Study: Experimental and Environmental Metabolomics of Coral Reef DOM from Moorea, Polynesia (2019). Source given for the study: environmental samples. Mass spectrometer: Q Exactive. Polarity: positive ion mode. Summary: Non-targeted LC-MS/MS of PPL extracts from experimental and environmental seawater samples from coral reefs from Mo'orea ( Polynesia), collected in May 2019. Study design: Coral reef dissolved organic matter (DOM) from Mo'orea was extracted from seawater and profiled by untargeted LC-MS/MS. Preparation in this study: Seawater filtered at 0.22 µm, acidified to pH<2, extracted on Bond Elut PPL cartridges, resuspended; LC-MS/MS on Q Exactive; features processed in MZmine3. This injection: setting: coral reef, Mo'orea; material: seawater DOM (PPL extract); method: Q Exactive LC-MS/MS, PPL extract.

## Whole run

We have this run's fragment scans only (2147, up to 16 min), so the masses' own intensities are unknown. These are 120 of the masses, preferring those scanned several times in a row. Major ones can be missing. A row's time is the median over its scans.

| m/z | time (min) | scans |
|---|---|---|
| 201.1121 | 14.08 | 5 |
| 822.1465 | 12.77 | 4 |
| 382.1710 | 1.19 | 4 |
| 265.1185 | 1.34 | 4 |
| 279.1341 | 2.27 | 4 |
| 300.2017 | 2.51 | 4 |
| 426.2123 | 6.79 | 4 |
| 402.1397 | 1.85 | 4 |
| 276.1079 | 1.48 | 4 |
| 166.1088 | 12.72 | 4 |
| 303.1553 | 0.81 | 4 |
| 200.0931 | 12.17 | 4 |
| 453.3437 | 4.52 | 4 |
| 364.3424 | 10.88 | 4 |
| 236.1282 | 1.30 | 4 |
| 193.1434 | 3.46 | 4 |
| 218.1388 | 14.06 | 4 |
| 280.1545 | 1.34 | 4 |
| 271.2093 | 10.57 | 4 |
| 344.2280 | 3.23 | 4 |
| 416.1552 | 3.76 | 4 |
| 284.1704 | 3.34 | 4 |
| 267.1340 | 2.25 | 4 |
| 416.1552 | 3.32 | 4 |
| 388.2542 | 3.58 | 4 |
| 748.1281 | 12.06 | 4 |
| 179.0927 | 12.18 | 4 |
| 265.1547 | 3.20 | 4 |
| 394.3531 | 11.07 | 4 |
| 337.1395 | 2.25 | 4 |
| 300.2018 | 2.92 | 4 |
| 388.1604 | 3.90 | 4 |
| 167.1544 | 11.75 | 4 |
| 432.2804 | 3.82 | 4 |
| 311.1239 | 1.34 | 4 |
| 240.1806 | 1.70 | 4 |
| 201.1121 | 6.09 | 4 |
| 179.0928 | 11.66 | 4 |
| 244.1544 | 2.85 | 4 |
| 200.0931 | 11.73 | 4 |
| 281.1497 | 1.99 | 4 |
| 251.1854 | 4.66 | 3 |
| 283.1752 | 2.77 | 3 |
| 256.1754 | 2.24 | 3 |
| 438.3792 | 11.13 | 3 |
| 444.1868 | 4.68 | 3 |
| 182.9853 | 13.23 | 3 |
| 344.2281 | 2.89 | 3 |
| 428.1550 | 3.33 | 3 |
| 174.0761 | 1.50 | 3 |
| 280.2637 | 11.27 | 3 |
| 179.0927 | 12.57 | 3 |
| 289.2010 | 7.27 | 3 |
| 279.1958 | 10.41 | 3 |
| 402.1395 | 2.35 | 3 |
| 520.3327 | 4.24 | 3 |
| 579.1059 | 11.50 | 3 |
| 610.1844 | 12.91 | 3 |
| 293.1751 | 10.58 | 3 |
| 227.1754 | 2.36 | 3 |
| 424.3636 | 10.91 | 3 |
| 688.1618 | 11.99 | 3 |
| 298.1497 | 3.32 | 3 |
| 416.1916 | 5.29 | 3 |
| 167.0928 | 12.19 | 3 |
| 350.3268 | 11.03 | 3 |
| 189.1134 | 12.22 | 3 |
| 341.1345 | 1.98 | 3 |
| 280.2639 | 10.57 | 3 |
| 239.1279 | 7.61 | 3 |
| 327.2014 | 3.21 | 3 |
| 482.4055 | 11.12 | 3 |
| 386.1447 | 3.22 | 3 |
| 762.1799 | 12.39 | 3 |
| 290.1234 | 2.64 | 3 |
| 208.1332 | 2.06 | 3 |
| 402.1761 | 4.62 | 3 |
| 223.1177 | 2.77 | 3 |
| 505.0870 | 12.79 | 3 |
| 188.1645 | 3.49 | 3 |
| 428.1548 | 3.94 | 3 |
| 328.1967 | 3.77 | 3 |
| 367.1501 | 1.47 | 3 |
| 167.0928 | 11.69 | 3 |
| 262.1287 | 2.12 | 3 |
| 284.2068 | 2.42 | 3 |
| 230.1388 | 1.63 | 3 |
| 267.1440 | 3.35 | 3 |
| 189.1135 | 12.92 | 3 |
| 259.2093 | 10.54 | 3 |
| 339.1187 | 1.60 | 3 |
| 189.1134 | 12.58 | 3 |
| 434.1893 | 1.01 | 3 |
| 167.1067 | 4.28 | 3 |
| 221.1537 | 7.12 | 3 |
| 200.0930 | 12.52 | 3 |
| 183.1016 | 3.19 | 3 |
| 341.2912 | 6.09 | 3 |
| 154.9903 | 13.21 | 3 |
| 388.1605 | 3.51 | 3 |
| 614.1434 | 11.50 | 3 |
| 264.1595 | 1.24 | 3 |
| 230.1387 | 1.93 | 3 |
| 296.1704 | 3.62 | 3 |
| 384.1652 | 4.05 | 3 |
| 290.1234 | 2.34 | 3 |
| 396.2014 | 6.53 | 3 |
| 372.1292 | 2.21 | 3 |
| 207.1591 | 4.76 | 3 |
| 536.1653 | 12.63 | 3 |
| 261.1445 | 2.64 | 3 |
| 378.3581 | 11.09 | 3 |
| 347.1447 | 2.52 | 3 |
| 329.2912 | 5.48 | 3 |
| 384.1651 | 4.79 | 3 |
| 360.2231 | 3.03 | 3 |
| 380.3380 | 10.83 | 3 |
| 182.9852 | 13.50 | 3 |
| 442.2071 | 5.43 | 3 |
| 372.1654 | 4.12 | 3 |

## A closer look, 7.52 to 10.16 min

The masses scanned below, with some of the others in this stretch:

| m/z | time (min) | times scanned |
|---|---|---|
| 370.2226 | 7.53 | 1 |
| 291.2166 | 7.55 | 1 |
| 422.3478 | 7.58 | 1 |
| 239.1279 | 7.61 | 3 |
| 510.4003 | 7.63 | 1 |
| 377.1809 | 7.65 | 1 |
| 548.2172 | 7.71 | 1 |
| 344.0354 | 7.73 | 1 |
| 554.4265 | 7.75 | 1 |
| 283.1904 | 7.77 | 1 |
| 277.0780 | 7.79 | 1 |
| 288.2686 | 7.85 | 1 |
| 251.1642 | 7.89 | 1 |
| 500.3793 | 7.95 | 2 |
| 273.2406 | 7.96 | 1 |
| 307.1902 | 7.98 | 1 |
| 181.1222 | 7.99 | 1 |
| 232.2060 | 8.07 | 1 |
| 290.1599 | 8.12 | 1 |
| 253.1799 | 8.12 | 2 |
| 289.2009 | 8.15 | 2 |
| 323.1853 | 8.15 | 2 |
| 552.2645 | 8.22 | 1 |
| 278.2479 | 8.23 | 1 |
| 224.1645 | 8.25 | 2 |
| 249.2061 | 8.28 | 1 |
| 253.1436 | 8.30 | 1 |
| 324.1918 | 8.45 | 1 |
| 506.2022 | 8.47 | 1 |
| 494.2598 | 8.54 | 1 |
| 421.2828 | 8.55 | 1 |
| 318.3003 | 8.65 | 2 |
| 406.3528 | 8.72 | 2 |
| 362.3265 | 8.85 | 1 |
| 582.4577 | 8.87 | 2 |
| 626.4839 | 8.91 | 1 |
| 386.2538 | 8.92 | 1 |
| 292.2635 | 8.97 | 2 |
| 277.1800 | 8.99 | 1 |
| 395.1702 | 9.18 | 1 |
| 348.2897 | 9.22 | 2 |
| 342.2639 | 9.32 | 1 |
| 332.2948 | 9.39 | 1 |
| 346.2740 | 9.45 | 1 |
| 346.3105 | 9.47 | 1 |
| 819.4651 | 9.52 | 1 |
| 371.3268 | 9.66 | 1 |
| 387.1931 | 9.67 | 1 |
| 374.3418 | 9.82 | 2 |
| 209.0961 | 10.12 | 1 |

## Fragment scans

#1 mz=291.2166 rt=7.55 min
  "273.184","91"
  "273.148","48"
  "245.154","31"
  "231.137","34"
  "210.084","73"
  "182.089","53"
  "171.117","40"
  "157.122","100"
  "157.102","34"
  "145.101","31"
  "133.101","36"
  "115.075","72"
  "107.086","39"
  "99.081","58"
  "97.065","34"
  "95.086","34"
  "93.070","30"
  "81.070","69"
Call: Ion formula probably C15H31O5+. A better scan would help confirm this.
Assigned peaks:
m/z 81.070 C6H9+
m/z 93.070 C7H9+
m/z 95.086 C7H11+
m/z 97.065 C6H9O+
m/z 99.081 C6H11O+
m/z 107.086 C8H11+
m/z 115.075 C6H11O2+
m/z 133.101 C10H13+
m/z 145.101 C11H13+
m/z 157.102 C12H13+
m/z 157.122 C9H17O2+

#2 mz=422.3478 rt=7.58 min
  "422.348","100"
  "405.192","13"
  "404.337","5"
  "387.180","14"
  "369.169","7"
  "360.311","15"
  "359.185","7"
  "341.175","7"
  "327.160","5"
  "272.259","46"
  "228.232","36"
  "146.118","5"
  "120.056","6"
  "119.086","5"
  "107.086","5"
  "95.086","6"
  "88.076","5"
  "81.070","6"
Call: C22H48NO6+; most likely C22H47NO6 as [M+H]+. No structure assigned.
Assigned peaks:
m/z 81.070 C6H9+
m/z 88.076 C4H10NO+
m/z 95.086 C7H11+
m/z 107.086 C8H11+
m/z 119.086 C9H11+
m/z 146.118 C7H16NO2+
m/z 228.232 C14H30NO+
m/z 272.259 C16H34NO2+
m/z 360.311 C20H42NO4+
m/z 404.337 C22H46NO5+
m/z 422.348 C22H48NO6+ precursor

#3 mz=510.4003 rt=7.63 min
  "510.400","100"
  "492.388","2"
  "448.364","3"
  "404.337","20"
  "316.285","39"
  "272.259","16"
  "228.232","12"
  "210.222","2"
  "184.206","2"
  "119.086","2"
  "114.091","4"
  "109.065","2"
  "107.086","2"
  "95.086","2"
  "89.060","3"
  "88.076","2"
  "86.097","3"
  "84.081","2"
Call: C26H56NO8+; most likely C26H55NO8 as [M+H]+. No structure assigned. A better scan would help confirm this.
Assigned peaks:
m/z 84.081 C5H10N+
m/z 86.097 C5H12N+
m/z 88.076 C4H10NO+
m/z 89.060 C4H9O2+
m/z 95.086 C7H11+
m/z 107.086 C8H11+
m/z 109.065 C7H9O+
m/z 114.091 C6H12NO+
m/z 119.086 C9H11+
m/z 184.206 C12H26N+
m/z 210.222 C14H28N+
m/z 228.232 C14H30NO+
m/z 272.259 C16H34NO2+
m/z 316.285 C18H38NO3+
m/z 404.337 C22H46NO5+
m/z 448.364 C24H50NO6+
m/z 492.388 C26H54NO7+
m/z 510.400 C26H56NO8+ precursor
Structure candidates for C26H55NO8 [M+H]+, most likely first:
CCCCCCCCCCN(CCOCCOCCOCCO)CCOCCOCCOCCO 0.36
not listed 0.64

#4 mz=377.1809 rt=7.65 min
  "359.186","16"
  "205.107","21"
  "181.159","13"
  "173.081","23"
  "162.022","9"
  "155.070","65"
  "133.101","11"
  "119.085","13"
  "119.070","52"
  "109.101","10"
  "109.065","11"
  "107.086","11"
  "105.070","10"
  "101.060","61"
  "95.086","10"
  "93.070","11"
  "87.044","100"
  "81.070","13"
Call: Ion formula probably C17H29O9+.
Assigned peaks:
m/z 81.070 C6H9+
m/z 87.044 C4H7O2+
m/z 93.070 C7H9+
m/z 95.086 C7H11+
m/z 101.060 C5H9O2+
m/z 105.070 C8H9+
m/z 107.086 C8H11+
m/z 109.065 C7H9O+
m/z 109.101 C8H13+
m/z 119.070 C5H11O3+
m/z 119.085 C9H11+
m/z 133.101 C10H13+
m/z 155.070 C8H11O3+
m/z 173.081 C8H13O4+
m/z 181.159 C12H21O+
m/z 205.107 C9H17O5+

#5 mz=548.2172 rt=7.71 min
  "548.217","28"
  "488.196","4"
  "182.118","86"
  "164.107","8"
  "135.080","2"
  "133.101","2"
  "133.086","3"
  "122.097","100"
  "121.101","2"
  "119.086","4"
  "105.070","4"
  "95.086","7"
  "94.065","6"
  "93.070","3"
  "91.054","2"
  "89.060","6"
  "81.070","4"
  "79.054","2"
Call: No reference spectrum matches. Candidate ion formulas, none certain: C24H40NO9P2+, score 0.48; C20H38NO16+, score 0.12. Small ions: 164.107 C10H14NO+, 122.097 C8H12N+, 95.086 C7H11+, 94.065 C6H8N+, 89.060 C4H9O2+.

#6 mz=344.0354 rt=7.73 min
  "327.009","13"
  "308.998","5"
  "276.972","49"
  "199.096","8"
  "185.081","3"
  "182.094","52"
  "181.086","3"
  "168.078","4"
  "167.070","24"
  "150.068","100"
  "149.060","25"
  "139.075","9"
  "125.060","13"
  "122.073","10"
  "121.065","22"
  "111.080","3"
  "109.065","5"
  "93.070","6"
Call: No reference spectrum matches. Candidate ion formulas, none certain: C14H15ClNO5S+, score 0.41. Precursor loses NH3 to 327.009. Small ions: 125.060 C7H9O2+, 121.065 C8H9O+, 93.070 C7H9+.

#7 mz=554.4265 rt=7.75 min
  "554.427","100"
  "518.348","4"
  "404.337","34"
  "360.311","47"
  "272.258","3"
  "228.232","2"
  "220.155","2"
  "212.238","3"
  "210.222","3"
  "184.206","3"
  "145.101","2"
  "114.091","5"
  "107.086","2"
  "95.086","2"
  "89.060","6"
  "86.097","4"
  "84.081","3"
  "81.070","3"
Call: C28H60NO9+; most likely C28H59NO9 as [M+H]+. No structure assigned.
Assigned peaks:
m/z 81.070 C6H9+
m/z 84.081 C5H10N+
m/z 86.097 C5H12N+
m/z 89.060 C4H9O2+
m/z 95.086 C7H11+
m/z 107.086 C8H11+
m/z 114.091 C6H12NO+
m/z 145.101 C11H13+
m/z 184.206 C12H26N+
m/z 210.222 C14H28N+
m/z 212.238 C14H30N+
m/z 220.155 C10H22NO4+
m/z 228.232 C14H30NO+
m/z 272.258 C16H34NO2+
m/z 360.311 C20H42NO4+
m/z 404.337 C22H46NO5+
m/z 554.427 C28H60NO9+ precursor
Structure candidates for C28H59NO9 [M+H]+, most likely first:
CCCCCCCCCCN(CCOCCOCCOCCO)CCOCCOCCOCCOCCO (in silico) 0.21
not listed 0.79

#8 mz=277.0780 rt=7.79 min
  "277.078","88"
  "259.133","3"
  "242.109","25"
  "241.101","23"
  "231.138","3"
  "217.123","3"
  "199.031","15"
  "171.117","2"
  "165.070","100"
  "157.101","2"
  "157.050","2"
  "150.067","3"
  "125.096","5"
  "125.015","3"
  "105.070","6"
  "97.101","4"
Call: Ion formula C19H14Cl+; adduct and structure open.
Assigned peaks:
m/z 105.070 C8H9+
m/z 165.070 C13H9+
m/z 199.031 C13H8Cl+
m/z 241.101 C19H13+
m/z 242.109 C19H14+•
m/z 277.078 C19H14Cl+ precursor

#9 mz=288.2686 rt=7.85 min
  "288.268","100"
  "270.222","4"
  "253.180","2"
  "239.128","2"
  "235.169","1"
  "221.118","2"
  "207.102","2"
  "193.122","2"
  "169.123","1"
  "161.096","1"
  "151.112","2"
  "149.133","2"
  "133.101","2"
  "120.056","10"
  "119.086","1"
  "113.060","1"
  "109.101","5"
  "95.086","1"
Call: Ion formula probably C20H34N+. A better scan would help confirm this.

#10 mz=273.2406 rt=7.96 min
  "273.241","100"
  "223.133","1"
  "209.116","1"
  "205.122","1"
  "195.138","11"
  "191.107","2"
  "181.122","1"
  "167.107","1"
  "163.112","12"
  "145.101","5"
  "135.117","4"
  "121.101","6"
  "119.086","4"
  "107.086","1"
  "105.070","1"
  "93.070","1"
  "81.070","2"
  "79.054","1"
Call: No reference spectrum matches. Formula: undetermined.

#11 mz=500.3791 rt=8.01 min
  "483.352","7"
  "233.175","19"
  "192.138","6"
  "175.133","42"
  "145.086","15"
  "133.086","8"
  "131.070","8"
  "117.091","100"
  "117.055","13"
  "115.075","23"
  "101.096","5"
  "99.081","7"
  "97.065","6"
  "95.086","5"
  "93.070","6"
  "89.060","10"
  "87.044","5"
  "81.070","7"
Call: Likely PPG (8), CC(O)COC(C)COC(C)COC(C)COC(C)COC(C)COC(C)COC(C)CO (C24H50O9, [M+NH4]+). Likely class: Organooxygen compounds.
Assigned peaks:
m/z 81.070 C6H9+
m/z 87.044 C4H7O2+
m/z 89.060 C4H9O2+ from *COC(C)CO
m/z 93.070 C7H9+
m/z 95.086 C7H11+
m/z 97.065 C6H9O+
m/z 99.081 C6H11O+
m/z 101.096 C6H13O+
m/z 115.075 C6H11O2+
m/z 117.055 C5H9O3+
m/z 117.091 C6H13O2+
m/z 131.070 C6H11O3+
m/z 133.086 C6H13O3+
m/z 145.086 C7H13O3+
m/z 175.133 C9H19O3+
m/z 192.138 C12H18NO+
m/z 233.175 C12H25O4+
m/z 483.352 C24H51O9+
Structure candidates for C24H50O9 [M+NH4]+, most likely first:
PPG (8), CC(O)COC(C)COC(C)COC(C)COC(C)COC(C)COC(C)COC(C)CO 0.71
OCCCOCCCOCCCOCCCOCCCOCCCOCCCOCCCO 0.05
CC(O)COC(C)COC(C)COC(C)COCC(C)OCC(C)OCC(C)OCC(C)O 0.04
not listed 0.20

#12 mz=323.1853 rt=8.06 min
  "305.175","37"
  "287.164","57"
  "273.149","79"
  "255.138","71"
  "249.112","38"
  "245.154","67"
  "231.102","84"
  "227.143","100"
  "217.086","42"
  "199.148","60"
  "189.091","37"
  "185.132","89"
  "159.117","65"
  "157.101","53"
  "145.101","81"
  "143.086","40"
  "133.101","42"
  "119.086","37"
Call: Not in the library, but it fragments like a known compound (COC(=O)C1=CC(O)C23OC1CC2(C)CCC(C(C)C)O3) offset by +26.0157 = +C2H2. Formula C18H26O5, [M+H]+. The link is tentative.
Assigned peaks:
m/z 119.086 C9H11+
m/z 133.101 C10H13+
m/z 143.086 C11H11+
m/z 145.101 C11H13+
m/z 157.101 C12H13+
m/z 159.117 C12H15+
m/z 185.132 C14H17+
m/z 189.091 C12H13O2+
m/z 199.148 C15H19+
m/z 227.143 C16H19O+
m/z 245.154 C16H21O2+
m/z 255.138 C17H19O2+
m/z 273.149 C17H21O3+
m/z 287.164 C18H23O3+

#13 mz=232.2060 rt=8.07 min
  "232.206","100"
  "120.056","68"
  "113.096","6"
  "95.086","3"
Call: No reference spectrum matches. Formula: undetermined.

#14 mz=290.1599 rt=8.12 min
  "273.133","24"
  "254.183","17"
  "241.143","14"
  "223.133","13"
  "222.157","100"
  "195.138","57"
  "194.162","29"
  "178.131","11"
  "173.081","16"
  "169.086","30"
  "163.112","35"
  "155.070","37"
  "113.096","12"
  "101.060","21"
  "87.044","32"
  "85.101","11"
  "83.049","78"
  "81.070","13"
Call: C13H24NO6+; most likely C13H20O6 as [M+NH4]+. No structure assigned.
Assigned peaks:
m/z 81.070 C6H9+
m/z 83.049 C5H7O+
m/z 85.101 C6H13+
m/z 87.044 C4H7O2+
m/z 101.060 C5H9O2+
m/z 113.096 C7H13O+
m/z 155.070 C8H11O3+
m/z 163.112 C11H15O+
m/z 169.086 C9H13O3+
m/z 173.081 C8H13O4+
m/z 195.138 C12H19O2+
m/z 273.133 C13H21O6+
Structure candidates for C13H20O6 [M+NH4]+, most likely first:
CCC1CC(=O)OC(C)CC(=O)OC(C)CC(=O)O1 0.07
CC1CCC(=O)OC(C)CC(=O)OC(C)CC(=O)O1 (in silico) 0.06
not listed 0.87

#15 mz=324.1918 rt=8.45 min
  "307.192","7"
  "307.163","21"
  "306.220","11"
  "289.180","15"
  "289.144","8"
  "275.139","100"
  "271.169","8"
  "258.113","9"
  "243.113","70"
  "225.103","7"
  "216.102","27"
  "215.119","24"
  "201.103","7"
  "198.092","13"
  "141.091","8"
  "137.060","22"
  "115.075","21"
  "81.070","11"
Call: C16H26N3O4+; most likely C16H22N2O4 as [M+NH4]+. No structure assigned.
Assigned peaks:
m/z 81.070 C6H9+
m/z 115.075 C6H11O2+
m/z 137.060 C8H9O2+
m/z 141.091 C8H13O2+
m/z 198.092 C13H12NO+
m/z 215.119 C13H15N2O+
m/z 216.102 C13H14NO2+
m/z 225.103 C14H13N2O+
m/z 243.113 C14H15N2O2+
m/z 275.139 C15H19N2O3+

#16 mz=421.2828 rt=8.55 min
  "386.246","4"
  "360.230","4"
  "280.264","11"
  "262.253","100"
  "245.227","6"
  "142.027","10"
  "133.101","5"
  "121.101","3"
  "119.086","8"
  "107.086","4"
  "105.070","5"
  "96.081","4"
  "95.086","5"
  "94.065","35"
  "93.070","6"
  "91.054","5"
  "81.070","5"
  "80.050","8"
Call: C20H42N2O5P+; most likely C20H41N2O5P as [M+H]+. No structure assigned. Likely class: Organic phosphoric acids and derivatives.
Assigned peaks:
m/z 80.050 C5H6N+
m/z 81.070 C6H9+
m/z 91.054 C7H7+
m/z 93.070 C7H9+
m/z 94.065 C6H8N+
m/z 95.086 C7H11+
m/z 105.070 C8H9+
m/z 119.086 C9H11+
m/z 133.101 C10H13+
m/z 142.027 C2H9NO4P+
m/z 245.227 C18H29+
m/z 262.253 C18H32N+
m/z 280.264 C18H34NO+
Structure candidates for C20H41N2O5P [M+H]+, most likely first:
CCCCCCCCCC=CCCC=CC(O)C(N)COP(=O)(O)OCCN (in silico) 0.16
not listed 0.84

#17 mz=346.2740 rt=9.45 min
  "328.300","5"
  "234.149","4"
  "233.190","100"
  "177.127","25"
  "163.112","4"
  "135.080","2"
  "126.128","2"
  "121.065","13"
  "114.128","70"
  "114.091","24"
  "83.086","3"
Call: Ion formula C22H36NO2+; adduct and structure open.
Assigned peaks:
m/z 114.091 C6H12NO+
m/z 114.128 C7H16N+
m/z 121.065 C8H9O+
m/z 163.112 C11H15O+
m/z 177.127 C12H17O+
m/z 233.190 C16H25O+
m/z 234.149 C14H20NO2+

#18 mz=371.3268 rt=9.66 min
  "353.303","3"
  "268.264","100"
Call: Ion formula C21H43N2O3+; adduct and structure open.
Assigned peaks:
m/z 268.264 C17H34NO+

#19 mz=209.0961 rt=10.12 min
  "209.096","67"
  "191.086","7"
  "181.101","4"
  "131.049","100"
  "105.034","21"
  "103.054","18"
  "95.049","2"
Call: [M+H]+ of Chalcone (C15H12O); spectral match. O=C(C=Cc1ccccc1)c1ccccc1. (Phenylpropanoids and polyketides > Linear 1,3-diarylpropanoids).
Assigned peaks:
m/z 103.054 C8H7+ from *C=Cc1ccccc1
m/z 105.034 C7H5O+ benzoyl
m/z 131.049 C9H7O+
m/z 181.101 C14H13+
m/z 191.086 C15H11+
m/z 209.096 C15H13O+ precursor

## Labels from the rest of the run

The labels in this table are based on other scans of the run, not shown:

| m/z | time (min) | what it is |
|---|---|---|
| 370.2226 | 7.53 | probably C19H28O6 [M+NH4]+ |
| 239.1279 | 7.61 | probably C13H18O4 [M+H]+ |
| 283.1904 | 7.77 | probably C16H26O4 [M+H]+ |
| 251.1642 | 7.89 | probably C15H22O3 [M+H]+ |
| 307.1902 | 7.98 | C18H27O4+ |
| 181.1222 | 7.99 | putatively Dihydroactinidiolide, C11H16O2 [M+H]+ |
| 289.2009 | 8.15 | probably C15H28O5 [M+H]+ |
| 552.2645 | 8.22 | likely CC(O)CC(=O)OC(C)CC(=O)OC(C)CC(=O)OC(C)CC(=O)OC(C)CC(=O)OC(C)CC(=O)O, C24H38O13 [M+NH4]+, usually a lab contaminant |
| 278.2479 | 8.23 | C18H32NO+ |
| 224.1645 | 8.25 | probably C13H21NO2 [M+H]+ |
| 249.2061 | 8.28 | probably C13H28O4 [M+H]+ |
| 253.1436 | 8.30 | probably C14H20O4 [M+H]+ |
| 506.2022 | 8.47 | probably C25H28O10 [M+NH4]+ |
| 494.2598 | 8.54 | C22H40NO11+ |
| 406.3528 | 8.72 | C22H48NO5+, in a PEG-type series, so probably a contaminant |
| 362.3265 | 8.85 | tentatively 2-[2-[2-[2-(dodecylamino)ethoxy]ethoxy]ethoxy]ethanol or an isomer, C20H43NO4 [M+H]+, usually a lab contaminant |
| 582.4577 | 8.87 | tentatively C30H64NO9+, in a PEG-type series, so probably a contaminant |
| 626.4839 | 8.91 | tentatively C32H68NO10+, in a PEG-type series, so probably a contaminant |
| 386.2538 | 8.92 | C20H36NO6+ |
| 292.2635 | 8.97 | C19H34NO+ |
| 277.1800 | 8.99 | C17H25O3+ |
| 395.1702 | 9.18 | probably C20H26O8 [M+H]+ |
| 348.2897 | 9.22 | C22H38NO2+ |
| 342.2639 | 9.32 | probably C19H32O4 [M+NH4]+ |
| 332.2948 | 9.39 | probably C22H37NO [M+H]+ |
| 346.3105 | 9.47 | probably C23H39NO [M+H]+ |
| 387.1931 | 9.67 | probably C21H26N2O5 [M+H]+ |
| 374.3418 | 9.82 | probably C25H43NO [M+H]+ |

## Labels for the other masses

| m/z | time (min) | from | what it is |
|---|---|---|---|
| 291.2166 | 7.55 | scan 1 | tentatively C15H31O5+ |
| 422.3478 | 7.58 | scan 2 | probably C22H47NO6 [M+H]+ |
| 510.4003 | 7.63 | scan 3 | probably C26H55NO8 [M+H]+ |
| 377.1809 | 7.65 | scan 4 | tentatively C17H29O9+ |
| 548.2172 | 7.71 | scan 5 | unlabelled |
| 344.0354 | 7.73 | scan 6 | unlabelled |
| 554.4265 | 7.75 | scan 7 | probably C28H59NO9 [M+H]+ |
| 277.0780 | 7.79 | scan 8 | C19H14Cl+ |
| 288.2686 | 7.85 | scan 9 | tentatively C20H34N+ |
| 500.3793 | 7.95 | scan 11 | likely PPG (8), C24H50O9 [M+NH4]+, usually a lab contaminant |
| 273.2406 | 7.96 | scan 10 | unlabelled |
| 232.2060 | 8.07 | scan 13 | unlabelled |
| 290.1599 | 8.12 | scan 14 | probably C13H20O6 [M+NH4]+ |
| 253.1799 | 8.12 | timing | probably [M+H-2H2O]+ of the molecule that gives 289.2009 (C15H28O5) |
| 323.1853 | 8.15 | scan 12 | probably C18H26O5 [M+H]+ |
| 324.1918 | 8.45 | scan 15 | probably C16H22N2O4 [M+NH4]+ |
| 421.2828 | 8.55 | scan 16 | probably C20H41N2O5P [M+H]+ |
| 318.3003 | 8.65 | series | likely a PEG-type polymer or detergent, one of a series with steps of C2H4O |
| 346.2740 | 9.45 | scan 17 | C22H36NO2+ |
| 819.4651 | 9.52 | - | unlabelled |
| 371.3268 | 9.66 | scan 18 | C21H43N2O3+ |
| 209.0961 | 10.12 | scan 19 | putatively Chalcone, C15H12O [M+H]+ |

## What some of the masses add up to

- At 8.15 min, 2 masses probably come from one molecule, C15H28O5: 289.2009 [M+H]+ and 253.1799 [M+H-2H2O]+.